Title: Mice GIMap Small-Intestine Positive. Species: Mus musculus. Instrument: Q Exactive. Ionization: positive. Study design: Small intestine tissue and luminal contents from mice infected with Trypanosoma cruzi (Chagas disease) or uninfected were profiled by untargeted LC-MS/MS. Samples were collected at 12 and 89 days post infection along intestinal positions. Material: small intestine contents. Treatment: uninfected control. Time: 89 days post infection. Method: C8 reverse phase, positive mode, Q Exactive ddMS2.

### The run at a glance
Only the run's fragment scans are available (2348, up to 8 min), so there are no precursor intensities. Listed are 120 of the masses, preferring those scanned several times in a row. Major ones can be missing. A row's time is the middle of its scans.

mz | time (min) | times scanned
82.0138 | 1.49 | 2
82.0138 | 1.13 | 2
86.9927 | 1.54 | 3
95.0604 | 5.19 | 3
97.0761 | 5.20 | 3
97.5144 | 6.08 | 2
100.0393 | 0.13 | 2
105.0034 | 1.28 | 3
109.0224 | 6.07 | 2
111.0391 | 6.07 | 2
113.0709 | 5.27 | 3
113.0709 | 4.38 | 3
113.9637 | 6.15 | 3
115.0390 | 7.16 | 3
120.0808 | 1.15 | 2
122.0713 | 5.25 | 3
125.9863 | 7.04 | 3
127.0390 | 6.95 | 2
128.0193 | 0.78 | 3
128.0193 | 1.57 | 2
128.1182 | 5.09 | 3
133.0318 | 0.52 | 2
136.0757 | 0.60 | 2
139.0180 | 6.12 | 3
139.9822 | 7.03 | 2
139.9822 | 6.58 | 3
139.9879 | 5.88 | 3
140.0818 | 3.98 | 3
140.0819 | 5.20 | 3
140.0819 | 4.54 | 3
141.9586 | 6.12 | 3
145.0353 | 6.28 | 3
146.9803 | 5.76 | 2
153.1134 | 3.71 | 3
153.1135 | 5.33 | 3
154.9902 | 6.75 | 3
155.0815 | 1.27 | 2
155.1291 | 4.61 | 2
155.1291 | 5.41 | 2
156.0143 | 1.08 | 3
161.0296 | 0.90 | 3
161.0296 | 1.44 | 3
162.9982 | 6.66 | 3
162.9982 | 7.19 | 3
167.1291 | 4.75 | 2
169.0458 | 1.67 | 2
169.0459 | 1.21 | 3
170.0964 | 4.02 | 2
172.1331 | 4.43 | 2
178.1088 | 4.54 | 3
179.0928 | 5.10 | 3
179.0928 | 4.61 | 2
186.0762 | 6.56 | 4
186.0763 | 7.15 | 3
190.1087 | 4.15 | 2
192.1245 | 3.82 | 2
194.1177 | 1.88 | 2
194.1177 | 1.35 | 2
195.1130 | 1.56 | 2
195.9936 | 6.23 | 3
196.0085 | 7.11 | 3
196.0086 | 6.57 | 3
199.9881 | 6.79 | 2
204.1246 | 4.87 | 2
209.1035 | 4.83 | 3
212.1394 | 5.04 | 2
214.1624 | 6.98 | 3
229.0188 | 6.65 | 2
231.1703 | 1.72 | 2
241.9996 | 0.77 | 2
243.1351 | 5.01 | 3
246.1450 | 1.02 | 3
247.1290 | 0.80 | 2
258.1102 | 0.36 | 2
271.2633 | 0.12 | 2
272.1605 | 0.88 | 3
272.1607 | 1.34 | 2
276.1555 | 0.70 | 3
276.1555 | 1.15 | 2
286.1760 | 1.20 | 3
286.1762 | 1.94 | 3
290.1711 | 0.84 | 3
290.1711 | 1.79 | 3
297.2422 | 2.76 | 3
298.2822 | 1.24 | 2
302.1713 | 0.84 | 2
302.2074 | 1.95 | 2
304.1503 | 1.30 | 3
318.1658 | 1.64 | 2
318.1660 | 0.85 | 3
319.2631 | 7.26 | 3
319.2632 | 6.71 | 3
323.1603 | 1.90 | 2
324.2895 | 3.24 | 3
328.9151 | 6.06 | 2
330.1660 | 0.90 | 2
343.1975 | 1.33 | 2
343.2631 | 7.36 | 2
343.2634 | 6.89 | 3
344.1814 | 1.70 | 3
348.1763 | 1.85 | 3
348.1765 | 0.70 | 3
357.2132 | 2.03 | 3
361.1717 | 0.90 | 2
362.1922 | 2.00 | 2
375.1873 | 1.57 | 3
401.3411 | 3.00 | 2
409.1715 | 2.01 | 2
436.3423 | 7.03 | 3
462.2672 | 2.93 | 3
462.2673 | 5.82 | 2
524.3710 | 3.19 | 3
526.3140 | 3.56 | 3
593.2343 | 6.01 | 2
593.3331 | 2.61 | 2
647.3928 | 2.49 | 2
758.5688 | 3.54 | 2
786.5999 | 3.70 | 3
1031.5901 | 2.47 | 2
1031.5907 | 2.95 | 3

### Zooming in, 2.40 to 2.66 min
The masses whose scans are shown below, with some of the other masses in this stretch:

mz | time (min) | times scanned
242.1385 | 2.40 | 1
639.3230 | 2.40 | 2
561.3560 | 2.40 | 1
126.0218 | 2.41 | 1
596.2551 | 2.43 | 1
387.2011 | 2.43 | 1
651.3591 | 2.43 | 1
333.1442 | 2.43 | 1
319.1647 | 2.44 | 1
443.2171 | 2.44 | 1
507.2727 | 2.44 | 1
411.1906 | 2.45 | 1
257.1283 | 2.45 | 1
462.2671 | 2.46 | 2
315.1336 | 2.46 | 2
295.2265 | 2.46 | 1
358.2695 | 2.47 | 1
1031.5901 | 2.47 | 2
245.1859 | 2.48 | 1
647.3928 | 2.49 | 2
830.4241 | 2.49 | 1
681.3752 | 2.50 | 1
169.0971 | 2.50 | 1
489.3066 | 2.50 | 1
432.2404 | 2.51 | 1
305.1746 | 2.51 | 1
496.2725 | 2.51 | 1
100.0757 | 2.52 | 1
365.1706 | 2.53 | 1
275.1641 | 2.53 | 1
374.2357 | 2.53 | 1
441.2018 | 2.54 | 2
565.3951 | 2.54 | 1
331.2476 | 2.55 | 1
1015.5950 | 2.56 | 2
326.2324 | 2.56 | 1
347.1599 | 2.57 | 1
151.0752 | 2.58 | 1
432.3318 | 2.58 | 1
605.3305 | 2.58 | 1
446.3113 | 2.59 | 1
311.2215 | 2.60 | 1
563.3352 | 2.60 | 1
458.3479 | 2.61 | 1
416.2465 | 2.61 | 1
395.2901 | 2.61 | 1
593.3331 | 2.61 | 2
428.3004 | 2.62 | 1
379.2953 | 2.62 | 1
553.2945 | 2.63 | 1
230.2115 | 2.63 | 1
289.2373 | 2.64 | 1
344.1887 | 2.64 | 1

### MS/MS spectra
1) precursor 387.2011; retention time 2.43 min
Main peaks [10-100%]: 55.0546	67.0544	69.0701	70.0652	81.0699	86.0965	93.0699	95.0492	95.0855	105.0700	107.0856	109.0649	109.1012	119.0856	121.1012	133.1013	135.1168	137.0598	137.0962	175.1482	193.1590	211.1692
Precursor loses C6H8O6 to 211.1692. Small ions: 137.0962 C9H13O+, 137.0598 C8H9O2+, 135.1168 C10H15+, 133.1013 C10H13+, 121.1012 C9H13+, 119.0856 C9H11+, 109.1012 C8H13+, 109.0649 C7H9O+, 107.0856 C8H11+, 105.0700 C8H9+, 95.0855 C7H11+, 95.0492 C6H7O+, 93.0699 C7H9+, 86.0965 C5H12N+, 81.0699 C6H9+, 70.0652 C4H8N+, 69.0701 C5H9+, 67.0544 C5H7+, 55.0546 C4H7+. Commonly read as 86.0965 (leucine or isoleucine immonium), 70.0652 (proline immonium), though other structures fit. No confident formula. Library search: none.

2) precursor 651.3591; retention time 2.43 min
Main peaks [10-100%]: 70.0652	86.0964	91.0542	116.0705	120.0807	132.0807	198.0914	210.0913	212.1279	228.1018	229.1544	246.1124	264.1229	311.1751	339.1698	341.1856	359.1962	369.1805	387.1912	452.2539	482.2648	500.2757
Tentative composition C32H51N4O10+.
Peak assignments:
  500.2757 = C27H38N3O6+ (C5H13NO4 lost)
  482.2648 = C29H38O6+•
  387.1912 = C21H27N2O5+
  369.1805 = C21H25N2O4+
  359.1962 = C20H27N2O4+
  341.1856 = C20H25N2O3+
  339.1698 = C20H23N2O3+
  311.1751 = C19H23N2O2+
  264.1229 = C14H18NO4+
  246.1124 = C14H16NO3+
  229.1544 = C11H21N2O3+
  228.1018 = C14H14NO2+
  212.1279 = C11H18NO3+
  210.0913 = C14H12NO+
  198.0914 = C13H12NO+
  132.0807 = C9H10N+
  120.0807 = C8H10N+
  116.0705 = C5H10NO2+
  91.0542 = C7H7+
  86.0964 = C5H12N+
  70.0652 = C4H8N+

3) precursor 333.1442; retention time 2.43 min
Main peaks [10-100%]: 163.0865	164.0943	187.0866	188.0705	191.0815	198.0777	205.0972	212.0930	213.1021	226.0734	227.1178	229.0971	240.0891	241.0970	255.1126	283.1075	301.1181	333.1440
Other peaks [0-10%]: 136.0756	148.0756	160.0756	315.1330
Reads as metal adduct ion.

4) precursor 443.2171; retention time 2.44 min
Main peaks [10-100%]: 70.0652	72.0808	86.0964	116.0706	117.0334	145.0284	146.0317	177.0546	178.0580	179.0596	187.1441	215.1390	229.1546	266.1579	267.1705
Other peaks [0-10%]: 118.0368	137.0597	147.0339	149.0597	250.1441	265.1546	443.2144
The ion is C24H31N2O6+.
Peak assignments:
  443.2144 = precursor
  267.1705 = C14H23N2O3+ (C10H8O3 lost)
  265.1546 = C14H21N2O3+ (C10H10O3 lost)
  250.1441 = C14H20NO3+ (C10H11NO3 lost)
  229.1546 = C11H21N2O3+
  215.1390 = C10H19N2O3+
  187.1441 = C9H19N2O2+
  177.0546 = C10H9O3+
  149.0597 = C9H9O2+
  145.0284 = C9H5O2+
  137.0597 = C8H9O2+
  117.0334 = C8H5O+
  116.0706 = C5H10NO2+
  86.0964 = C5H12N+
  72.0808 = C4H10N+
  70.0652 = C4H8N+

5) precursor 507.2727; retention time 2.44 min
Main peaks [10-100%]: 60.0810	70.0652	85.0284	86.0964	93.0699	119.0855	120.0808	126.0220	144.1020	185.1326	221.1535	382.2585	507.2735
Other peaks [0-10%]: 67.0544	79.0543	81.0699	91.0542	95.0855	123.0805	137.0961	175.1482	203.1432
Likely formula C23H42N2O8S ([M+H]+, ion C23H43N2O8S+).
Peak assignments:
  507.2735 = precursor
  382.2585 = C21H36NO5+ (C2H7NO3S lost)
  221.1535 = C14H21O2+
  203.1432 = C14H19O+
  185.1326 = C14H17+
  175.1482 = C13H19+
  144.1020 = C7H14NO2+
  137.0961 = C9H13O+
  126.0220 = C2H8NO3S+
  123.0805 = C8H11O+
  120.0808 = C8H10N+
  119.0855 = C9H11+
  95.0855 = C7H11+
  93.0699 = C7H9+
  91.0542 = C7H7+
  86.0964 = C5H12N+
  85.0284 = C4H5O2+
  81.0699 = C6H9+
  79.0543 = C6H7+
  70.0652 = C4H8N+
  67.0544 = C5H7+
  60.0810 = C3H10N+
Chance of each structure for C23H42N2O8S [M+H]+:
  C[N+](C)(C)CC(CC(=O)[O-])OC(=O)CCCCCCCC=CCCCC(=O)NCCS(=O)(=O)O (in silico), p=0.11
  not listed, p=0.89

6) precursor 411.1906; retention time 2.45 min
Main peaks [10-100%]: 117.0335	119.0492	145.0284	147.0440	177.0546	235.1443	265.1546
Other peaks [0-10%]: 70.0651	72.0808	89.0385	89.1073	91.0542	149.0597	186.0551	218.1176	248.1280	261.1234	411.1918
Likely COc1cc(C=CC(=O)NCCCCNC(=O)C=Cc2ccc(O)cc2)ccc1O (C23H26N2O5, [M+H]+).
Peak assignments:
  411.1918 = precursor
  265.1546 = C14H21N2O3+ (C9H6O2 lost)
  235.1443 = C13H19N2O2+ (C10H8O3 lost)
  218.1176 = C13H16NO2+ (C10H11NO3 lost)
  177.0546 = C10H9O3+ feruloyl acylium
  149.0597 = C9H9O2+
  147.0440 = C9H7O2+ coumaroyl acylium
  145.0284 = C9H5O2+
  119.0492 = C8H7O+
  117.0335 = C8H5O+
  89.0385 = C7H5+
  72.0808 = C4H10N+
Chance of each structure for C23H26N2O5 [M+H]+:
  COc1cc(C=CC(=O)NCCCCNC(=O)C=Cc2ccc(O)cc2)ccc1O, p=0.73
  Coumaroyl feruloylputrescine, COc1cc(C=CC(=O)N(CCCCN)C(=O)C=Cc2ccc(O)cc2)ccc1O, p=0.04
  not listed, p=0.23

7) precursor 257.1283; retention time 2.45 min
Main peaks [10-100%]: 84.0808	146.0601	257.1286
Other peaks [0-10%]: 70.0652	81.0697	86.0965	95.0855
The ion is C15H17N2O2+.
Peak assignments:
  257.1286 = precursor
  146.0601 = C9H8NO+ (C6H9NO lost)
  84.0808 = C5H10N+ (C10H7NO2 lost)

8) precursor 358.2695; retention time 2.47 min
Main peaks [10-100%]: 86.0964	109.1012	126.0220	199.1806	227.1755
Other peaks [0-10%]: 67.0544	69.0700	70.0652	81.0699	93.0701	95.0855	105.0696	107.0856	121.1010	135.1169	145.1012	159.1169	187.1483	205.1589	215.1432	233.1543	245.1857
Likely formula C18H35N3O4 ([M+H]+, ion C18H36N3O4+).
Peak assignments:
  245.1857 = C12H25N2O3+ (C6H11NO lost)
  227.1755 = C12H23N2O2+ (C6H13NO2 lost)
  215.1432 = C15H19O+
  199.1806 = C11H23N2O+ (C7H13NO3 lost)
  187.1483 = C14H19+
  109.1012 = C8H13+
  107.0856 = C8H11+
  95.0855 = C7H11+
  93.0701 = C7H9+
  86.0964 = C5H12N+
  81.0699 = C6H9+
  70.0652 = C4H8N+
  69.0700 = C5H9+
  67.0544 = C5H7+
Chance of each structure for C18H35N3O4 [M+H]+:
  Leu-leu-leu, CC(C)CC(N)C(=O)NC(CC(C)C)C(=O)NC(CC(C)C)C(=O)O, p=0.15
  Ile-Ile-Ile, CCC(C)C(N)C(=O)NC(C(=O)NC(C(=O)O)C(C)CC)C(C)CC, p=0.04
  not listed, p=0.81

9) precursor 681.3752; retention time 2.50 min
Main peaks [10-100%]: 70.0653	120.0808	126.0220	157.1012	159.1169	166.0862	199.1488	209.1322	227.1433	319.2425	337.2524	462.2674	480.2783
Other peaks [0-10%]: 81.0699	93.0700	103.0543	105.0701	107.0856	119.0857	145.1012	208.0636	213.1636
Small ions: 159.1169 C12H15+, 157.1012 C12H13+, 145.1012 C11H13+, 120.0808 C8H10N+, 119.0857 C9H11+, 107.0856 C8H11+, 105.0701 C8H9+, 103.0543 C8H7+, 93.0700 C7H9+, 81.0699 C6H9+, 70.0653 C4H8N+. Commonly read as 120.0808 (phenylalanine immonium), though other structures fit. No confident formula. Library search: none.

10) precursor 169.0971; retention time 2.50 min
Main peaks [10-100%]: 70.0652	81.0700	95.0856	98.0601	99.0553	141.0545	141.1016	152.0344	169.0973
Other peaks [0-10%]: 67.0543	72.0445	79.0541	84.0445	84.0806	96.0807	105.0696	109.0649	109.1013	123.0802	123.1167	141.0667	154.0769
[M+H]+ of C8H12N2O2; best candidate, uncertain: Cyclo(-Ala-Pro), CC1N=C(O)C2CCCN2C1=O.
Peak assignments:
  169.0973 = precursor
  141.1016 = C7H13N2O+ (CO lost)
  141.0667 = C6H9N2O2+ (C2H4 lost)
  109.0649 = C7H9O+ (CH4N2O lost)
  99.0553 = C4H7N2O+ (C4H6O lost)
  98.0601 = C5H8NO+ (C3H5NO lost)
  96.0807 = C6H10N+ (C2H3NO2 lost)
  95.0856 = C7H11+ (CH2N2O2 lost)
  84.0806 = C5H10N+ (C3H3NO2 lost)
  84.0445 = C4H6NO+ (C4H7NO lost)
  81.0700 = C6H9+ (C2H4N2O2 lost)
  79.0541 = C6H7+ (C2H6N2O2 lost)
  72.0445 = C3H6NO+ (C5H7NO lost)
  70.0652 = C4H8N+ (C4H5NO2 lost)
  67.0543 = C5H7+ (C3H6N2O2 lost)
Chance of each structure for C8H12N2O2 [M+H]+:
  Cyclo(-Ala-Pro), CC1N=C(O)C2CCCN2C1=O, p=0.62
  3-methyl-6-prop-2-enylpiperazine-2,5-dione, C=CCC1NC(=O)C(C)NC1=O, p=0.03
  not listed, p=0.35

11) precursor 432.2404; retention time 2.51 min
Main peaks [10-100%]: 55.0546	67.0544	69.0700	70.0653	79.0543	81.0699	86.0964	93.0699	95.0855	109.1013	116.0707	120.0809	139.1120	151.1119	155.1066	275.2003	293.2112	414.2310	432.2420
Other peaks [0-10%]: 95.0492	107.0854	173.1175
Tentative composition C21H38NO6S+. Another ion of the same compound would help confirm this.
Peak assignments:
  432.2420 = precursor
  414.2310 = C21H36NO5S+ (H2O lost)
  293.2112 = C18H29O3+ (C3H9NO3S lost)
  275.2003 = C18H27O2+
  173.1175 = C9H17O3+
  155.1066 = C9H15O2+
  151.1119 = C10H15O+
  139.1120 = C9H15O+
  120.0809 = C8H10N+
  116.0707 = C5H10NO2+
  109.1013 = C8H13+
  107.0854 = C8H11+
  95.0855 = C7H11+
  95.0492 = C6H7O+
  93.0699 = C7H9+
  86.0964 = C5H12N+
  81.0699 = C6H9+
  79.0543 = C6H7+
  70.0653 = C4H8N+
  69.0700 = C5H9+
  67.0544 = C5H7+
  55.0546 = C4H7+

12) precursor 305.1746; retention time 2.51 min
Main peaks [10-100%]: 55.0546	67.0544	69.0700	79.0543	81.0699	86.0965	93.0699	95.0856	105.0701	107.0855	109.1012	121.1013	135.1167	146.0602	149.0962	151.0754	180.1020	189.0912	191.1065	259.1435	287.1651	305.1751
Precursor loses H2O to 287.1651. Small ions: 149.0962 C10H13O+, 135.1167 C10H15+, 121.1013 C9H13+, 109.1012 C8H13+, 107.0855 C8H11+, 105.0701 C8H9+, 95.0856 C7H11+, 93.0699 C7H9+, 86.0965 C5H12N+, 81.0699 C6H9+, 79.0543 C6H7+, 69.0700 C5H9+, 67.0544 C5H7+, 55.0546 C4H7+. Commonly read as 86.0965 (leucine or isoleucine immonium), though other structures fit. No confident formula. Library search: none.

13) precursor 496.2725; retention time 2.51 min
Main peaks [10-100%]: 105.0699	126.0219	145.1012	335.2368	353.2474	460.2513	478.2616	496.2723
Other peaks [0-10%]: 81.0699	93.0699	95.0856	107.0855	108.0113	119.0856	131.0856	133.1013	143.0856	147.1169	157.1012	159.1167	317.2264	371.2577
Likely formula C26H41NO6S ([M+H]+, ion C26H42NO6S+).
Peak assignments:
  496.2723 = precursor
  478.2616 = C26H40NO5S+ (H2O lost)
  460.2513 = C26H38NO4S+ (2 H2O lost)
  371.2577 = C24H35O3+ (C2H7NO3S lost)
  353.2474 = C24H33O2+
  335.2368 = C24H31O+
  317.2264 = C24H29+
  159.1167 = C12H15+
  157.1012 = C12H13+
  147.1169 = C11H15+
  145.1012 = C11H13+
  143.0856 = C11H11+
  133.1013 = C10H13+
  131.0856 = C10H11+
  126.0219 = C2H8NO3S+
  119.0856 = C9H11+
  108.0113 = C2H6NO2S+
  107.0855 = C8H11+
  105.0699 = C8H9+
  95.0856 = C7H11+
  93.0699 = C7H9+
  81.0699 = C6H9+

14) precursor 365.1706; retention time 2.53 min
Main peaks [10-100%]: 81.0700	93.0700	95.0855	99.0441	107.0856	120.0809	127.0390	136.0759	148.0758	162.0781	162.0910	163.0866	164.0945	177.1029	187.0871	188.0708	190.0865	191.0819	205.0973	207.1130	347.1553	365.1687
Tentative composition C18H25N2O6+. Another ion of the same compound would help confirm this.
Peak assignments:
  365.1687 = precursor
  207.1130 = C11H15N2O2+ (C7H10O4 lost)
  205.0973 = C11H13N2O2+ (C7H12O4 lost)
  191.0819 = C10H11N2O2+ (C8H14O4 lost)
  190.0865 = C11H12NO2+ (C7H13NO4 lost)
  188.0708 = C11H10NO2+ (C7H15NO4 lost)
  187.0871 = C11H11N2O+ (C7H14O5 lost)
  177.1029 = C10H13N2O+ (C8H12O5 lost)
  164.0945 = C9H12N2O+•
  163.0866 = C9H11N2O+
  162.0910 = C10H12NO+
  162.0781 = C9H10N2O+•
  148.0758 = C9H10NO+
  136.0759 = C8H10NO+
  127.0390 = C6H7O3+
  120.0809 = C8H10N+
  107.0856 = C8H11+
  99.0441 = C5H7O2+
  95.0855 = C7H11+
  93.0700 = C7H9+
  81.0700 = C6H9+

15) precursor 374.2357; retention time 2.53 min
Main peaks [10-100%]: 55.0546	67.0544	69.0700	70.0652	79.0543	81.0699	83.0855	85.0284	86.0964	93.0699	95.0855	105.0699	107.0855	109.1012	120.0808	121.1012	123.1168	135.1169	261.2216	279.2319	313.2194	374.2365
Tentative formulas, best first: C19H36NO4S+, score 0.90. Top candidate: [M+H]+ of C19H35NO4S. If C19H36NO4S+: assigned ions: 313.2194 C18H33O2S+, 279.2319 C18H31O2+, 261.2216 C18H29O+, 135.1169 C10H15+, 123.1168 C9H15+, 121.1012 C9H13+, 120.0808 C8H10N+, 109.1012 C8H13+, 107.0855 C8H11+, 105.0699 C8H9+, 95.0855 C7H11+, 93.0699 C7H9+, 86.0964 C5H12N+, 85.0284 C4H5O2+, 83.0855 C6H11+, 81.0699 C6H9+, 79.0543 C6H7+, 70.0652 C4H8N+, 69.0700 C5H9+, 67.0544 C5H7+, 55.0546 C4H7+. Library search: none.

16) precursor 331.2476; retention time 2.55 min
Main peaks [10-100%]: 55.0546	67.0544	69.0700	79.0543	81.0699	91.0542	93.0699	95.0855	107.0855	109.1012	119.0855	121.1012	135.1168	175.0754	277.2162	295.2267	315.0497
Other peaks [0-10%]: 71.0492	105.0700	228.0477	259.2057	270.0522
Likely formula C18H34O5 ([M+H]+, ion C18H35O5+).
Peak assignments:
  295.2267 = C18H31O3+ (2 H2O lost)
  277.2162 = C18H29O2+ (3 H2O lost)
  259.2057 = C18H27O+
  135.1168 = C10H15+
  121.1012 = C9H13+
  119.0855 = C9H11+
  109.1012 = C8H13+
  107.0855 = C8H11+
  105.0700 = C8H9+
  95.0855 = C7H11+
  93.0699 = C7H9+
  91.0542 = C7H7+
  81.0699 = C6H9+
  79.0543 = C6H7+
  71.0492 = C4H7O+
  69.0700 = C5H9+
  67.0544 = C5H7+
  55.0546 = C4H7+
Chance of each structure for C18H34O5 [M+H]+:
  9-hydroxy-9-(4-hydroxy-5-pentyloxolan-2-yl)nonanoic acid, CCCCCC1OC(C(O)CCCCCCCC(=O)O)CC1O, p=0.06
  not listed, p=0.94

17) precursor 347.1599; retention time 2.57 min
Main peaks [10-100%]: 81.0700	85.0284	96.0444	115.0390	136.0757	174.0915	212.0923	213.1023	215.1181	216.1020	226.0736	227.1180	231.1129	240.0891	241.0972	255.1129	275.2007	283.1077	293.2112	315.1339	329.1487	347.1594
The ion is C18H23N2O5+.
Peak assignments:
  347.1594 = precursor
  329.1487 = C18H21N2O4+ (H2O lost)
  315.1339 = C17H19N2O4+ (CH4O lost)
  283.1077 = C16H15N2O3+
  255.1129 = C15H15N2O2+ (C3H8O3 lost)
  241.0972 = C14H13N2O2+ (C4H10O3 lost)
  240.0891 = C14H12N2O2+•
  231.1129 = C13H15N2O2+ (C5H8O3 lost)
  227.1180 = C14H15N2O+ (C4H8O4 lost)
  226.0736 = C13H10N2O2+•
  216.1020 = C13H14NO2+ (C5H9NO3 lost)
  215.1181 = C13H15N2O+ (C5H8O4 lost)
  213.1023 = C13H13N2O+ (C5H10O4 lost)
  212.0923 = C10H14NO4+ (C8H9NO lost)
  174.0915 = C11H12NO+ (C7H11NO4 lost)
  136.0757 = C8H10NO+
  115.0390 = C5H7O3+
  96.0444 = C5H6NO+
  85.0284 = C4H5O2+
  81.0700 = C6H9+

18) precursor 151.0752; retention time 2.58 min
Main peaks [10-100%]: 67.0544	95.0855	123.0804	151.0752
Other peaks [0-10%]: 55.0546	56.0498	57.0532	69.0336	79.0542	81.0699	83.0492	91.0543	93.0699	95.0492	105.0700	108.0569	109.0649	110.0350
The ion is C9H11O2+.
Peak assignments:
  151.0752 = precursor
  123.0804 = C8H11O+ (CO lost)
  108.0569 = C7H8O+•
  105.0700 = C8H9+ (CH2O2 lost)
  95.0855 = C7H11+ (C2O2 lost)
  93.0699 = C7H9+ (C2H2O2 lost)
  91.0543 = C7H7+ (C2H4O2 lost)
  83.0492 = C5H7O+ (C4H4O lost)
  81.0699 = C6H9+ (C3H2O2 lost)
  79.0542 = C6H7+ (C3H4O2 lost)
  69.0336 = C4H5O+ (C5H6O lost)
  67.0544 = C5H7+ (C4H4O2 lost)
  55.0546 = C4H7+ (C5H4O2 lost)

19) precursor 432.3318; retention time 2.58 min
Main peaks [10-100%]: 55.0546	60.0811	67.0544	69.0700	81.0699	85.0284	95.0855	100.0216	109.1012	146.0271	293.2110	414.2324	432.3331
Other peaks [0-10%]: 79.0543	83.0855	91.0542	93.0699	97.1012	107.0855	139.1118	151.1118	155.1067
Lipid: CAR 16:0;O2 (C23H45NO6, [M+H]+).
Peak assignments:
  432.3331 = precursor
  155.1067 = C9H15O2+
  151.1118 = C10H15O+
  139.1118 = C9H15O+
  109.1012 = C8H13+
  107.0855 = C8H11+
  97.1012 = C7H13+
  95.0855 = C7H11+
  93.0699 = C7H9+
  91.0542 = C7H7+
  85.0284 = C4H5O2+
  83.0855 = C6H11+
  81.0699 = C6H9+
  79.0543 = C6H7+
  69.0700 = C5H9+
  67.0544 = C5H7+
  60.0811 = C3H10N+
  55.0546 = C4H7+

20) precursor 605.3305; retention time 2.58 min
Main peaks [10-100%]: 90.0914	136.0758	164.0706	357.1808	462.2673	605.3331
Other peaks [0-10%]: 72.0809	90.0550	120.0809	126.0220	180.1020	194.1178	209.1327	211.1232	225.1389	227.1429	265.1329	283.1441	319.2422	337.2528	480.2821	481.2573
Small ions: 136.0758 C8H10NO+, 90.0914 C4H12NO+. No confident formula. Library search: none.

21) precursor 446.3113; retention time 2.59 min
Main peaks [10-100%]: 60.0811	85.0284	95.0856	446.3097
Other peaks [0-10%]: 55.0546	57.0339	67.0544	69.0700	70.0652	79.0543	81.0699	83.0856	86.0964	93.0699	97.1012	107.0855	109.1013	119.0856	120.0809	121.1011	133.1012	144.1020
Probably CAR 16:1;O3, C23H43NO7, as [M+H]+.
Peak assignments:
  446.3097 = precursor
  109.1013 = C8H13+
  97.1012 = C7H13+
  95.0856 = C7H11+
  85.0284 = C4H5O2+
  83.0856 = C6H11+
  81.0699 = C6H9+
  69.0700 = C5H9+
  67.0544 = C5H7+
  60.0811 = C3H10N+
  55.0546 = C4H7+

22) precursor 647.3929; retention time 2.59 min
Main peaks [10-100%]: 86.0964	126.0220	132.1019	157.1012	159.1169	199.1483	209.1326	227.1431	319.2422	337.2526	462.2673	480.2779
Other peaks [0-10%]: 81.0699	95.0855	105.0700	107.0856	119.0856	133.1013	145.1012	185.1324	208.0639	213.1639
Small ions: 159.1169 C12H15+, 157.1012 C12H13+, 145.1012 C11H13+, 133.1013 C10H13+, 132.1019 C6H14NO2+, 119.0856 C9H11+, 107.0856 C8H11+, 105.0700 C8H9+, 95.0855 C7H11+, 86.0964 C5H12N+, 81.0699 C6H9+. Commonly read as 86.0964 (leucine or isoleucine immonium), though other structures fit. No confident formula. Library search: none.

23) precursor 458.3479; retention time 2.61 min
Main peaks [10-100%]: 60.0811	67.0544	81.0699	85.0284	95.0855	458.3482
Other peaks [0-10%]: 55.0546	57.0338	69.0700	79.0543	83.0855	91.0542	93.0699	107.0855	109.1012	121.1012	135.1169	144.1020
[M+H]+ of CAR 18:1;O2, C25H47NO6 (rule-based lipid annotation).
Peak assignments:
  458.3482 = precursor
  144.1020 = C7H14NO2+
  109.1012 = C8H13+
  95.0855 = C7H11+
  93.0699 = C7H9+
  85.0284 = C4H5O2+
  81.0699 = C6H9+
  79.0543 = C6H7+
  69.0700 = C5H9+
  67.0544 = C5H7+
  60.0811 = C3H10N+
  55.0546 = C4H7+

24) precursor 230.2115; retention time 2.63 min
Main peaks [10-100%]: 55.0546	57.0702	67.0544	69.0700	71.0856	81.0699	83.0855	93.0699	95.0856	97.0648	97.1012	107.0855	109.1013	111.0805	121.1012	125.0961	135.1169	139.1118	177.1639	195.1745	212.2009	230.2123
Likely formula C13H27NO2 ([M+H]+, ion C13H28NO2+).
Peak assignments:
  230.2123 = precursor
  212.2009 = C13H26NO+ (H2O lost)
  195.1745 = C13H23O+ (H2O + NH3 lost)
  177.1639 = C13H21+ (2 H2O + NH3 lost)
  135.1169 = C10H15+
  125.0961 = C8H13O+
  121.1012 = C9H13+
  111.0805 = C7H11O+
  109.1013 = C8H13+
  107.0855 = C8H11+
  97.1012 = C7H13+ (C6H15NO2 lost)
  97.0648 = C6H9O+
  95.0856 = C7H11+
  93.0699 = C7H9+
  83.0855 = C6H11+ (C7H17NO2 lost)
  81.0699 = C6H9+
  71.0856 = C5H11+ (C8H17NO2 lost)
  69.0700 = C5H9+ (C8H19NO2 lost)
  67.0544 = C5H7+
  57.0702 = C4H9+ (C9H19NO2 lost)
  55.0546 = C4H7+ (C9H21NO2 lost)
Chance of each structure for C13H27NO2 [M+H]+:
  NC(=O)CCCCCCCCCCCCO (in silico), p=0.07
  13-amino-tridecanoic acid, NCCCCCCCCCCCCC(=O)O, p=0.05
  12-aminotridecanoic acid, CC(N)CCCCCCCCCCC(=O)O, p=0.05
  not listed, p=0.83

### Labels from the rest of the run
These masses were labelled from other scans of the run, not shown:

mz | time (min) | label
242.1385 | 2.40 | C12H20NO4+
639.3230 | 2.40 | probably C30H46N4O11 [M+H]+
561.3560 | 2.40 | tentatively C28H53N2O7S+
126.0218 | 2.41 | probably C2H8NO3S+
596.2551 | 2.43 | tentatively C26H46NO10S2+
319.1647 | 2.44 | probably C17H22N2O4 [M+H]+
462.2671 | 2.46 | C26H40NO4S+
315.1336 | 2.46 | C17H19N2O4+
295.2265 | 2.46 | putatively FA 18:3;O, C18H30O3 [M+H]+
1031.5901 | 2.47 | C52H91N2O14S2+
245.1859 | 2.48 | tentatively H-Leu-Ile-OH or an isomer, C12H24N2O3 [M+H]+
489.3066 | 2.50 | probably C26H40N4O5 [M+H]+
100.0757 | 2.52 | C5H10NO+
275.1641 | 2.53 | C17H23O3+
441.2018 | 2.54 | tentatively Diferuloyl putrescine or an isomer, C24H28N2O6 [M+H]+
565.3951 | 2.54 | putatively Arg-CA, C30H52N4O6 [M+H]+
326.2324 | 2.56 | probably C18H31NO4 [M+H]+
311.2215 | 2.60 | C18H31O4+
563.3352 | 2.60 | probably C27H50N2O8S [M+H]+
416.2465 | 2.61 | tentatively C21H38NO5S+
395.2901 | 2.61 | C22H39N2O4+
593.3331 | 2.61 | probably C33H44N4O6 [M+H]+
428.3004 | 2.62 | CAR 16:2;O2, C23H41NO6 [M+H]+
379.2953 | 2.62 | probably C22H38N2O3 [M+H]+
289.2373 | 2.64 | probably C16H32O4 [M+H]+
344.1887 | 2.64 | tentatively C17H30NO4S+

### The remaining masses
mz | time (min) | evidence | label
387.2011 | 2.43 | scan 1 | unassigned
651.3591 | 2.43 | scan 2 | tentatively C32H51N4O10+
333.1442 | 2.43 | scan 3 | probably a metal adduct ion
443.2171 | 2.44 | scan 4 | C24H31N2O6+
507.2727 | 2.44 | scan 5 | probably C23H42N2O8S [M+H]+
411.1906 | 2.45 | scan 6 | likely COc1cc(C=CC(=O)NCCCCNC(=O)C=Cc2ccc(O)cc2)ccc1O, C23H26N2O5 [M+H]+
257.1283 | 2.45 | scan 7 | C15H17N2O2+
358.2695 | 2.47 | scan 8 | probably C18H35N3O4 [M+H]+
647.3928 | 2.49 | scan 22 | unassigned
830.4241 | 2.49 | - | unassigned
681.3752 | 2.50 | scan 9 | unassigned
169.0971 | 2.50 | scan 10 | tentatively Cyclo(-Ala-Pro), C8H12N2O2 [M+H]+
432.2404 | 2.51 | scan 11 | tentatively C21H38NO6S+
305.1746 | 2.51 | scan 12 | unassigned
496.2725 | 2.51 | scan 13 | probably C26H41NO6S [M+H]+
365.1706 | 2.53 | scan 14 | tentatively C18H25N2O6+
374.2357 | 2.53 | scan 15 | unassigned
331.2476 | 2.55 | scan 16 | probably C18H34O5 [M+H]+
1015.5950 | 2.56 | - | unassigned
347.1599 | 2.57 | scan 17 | C18H23N2O5+
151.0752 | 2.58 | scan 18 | C9H11O2+
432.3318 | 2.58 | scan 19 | CAR 16:0;O2, C23H45NO6 [M+H]+
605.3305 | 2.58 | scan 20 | unassigned
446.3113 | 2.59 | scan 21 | likely CAR 16:1;O3, C23H43NO7 [M+H]+
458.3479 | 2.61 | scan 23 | CAR 18:1;O2, C25H47NO6 [M+H]+
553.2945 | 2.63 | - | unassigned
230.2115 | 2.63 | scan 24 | probably C13H27NO2 [M+H]+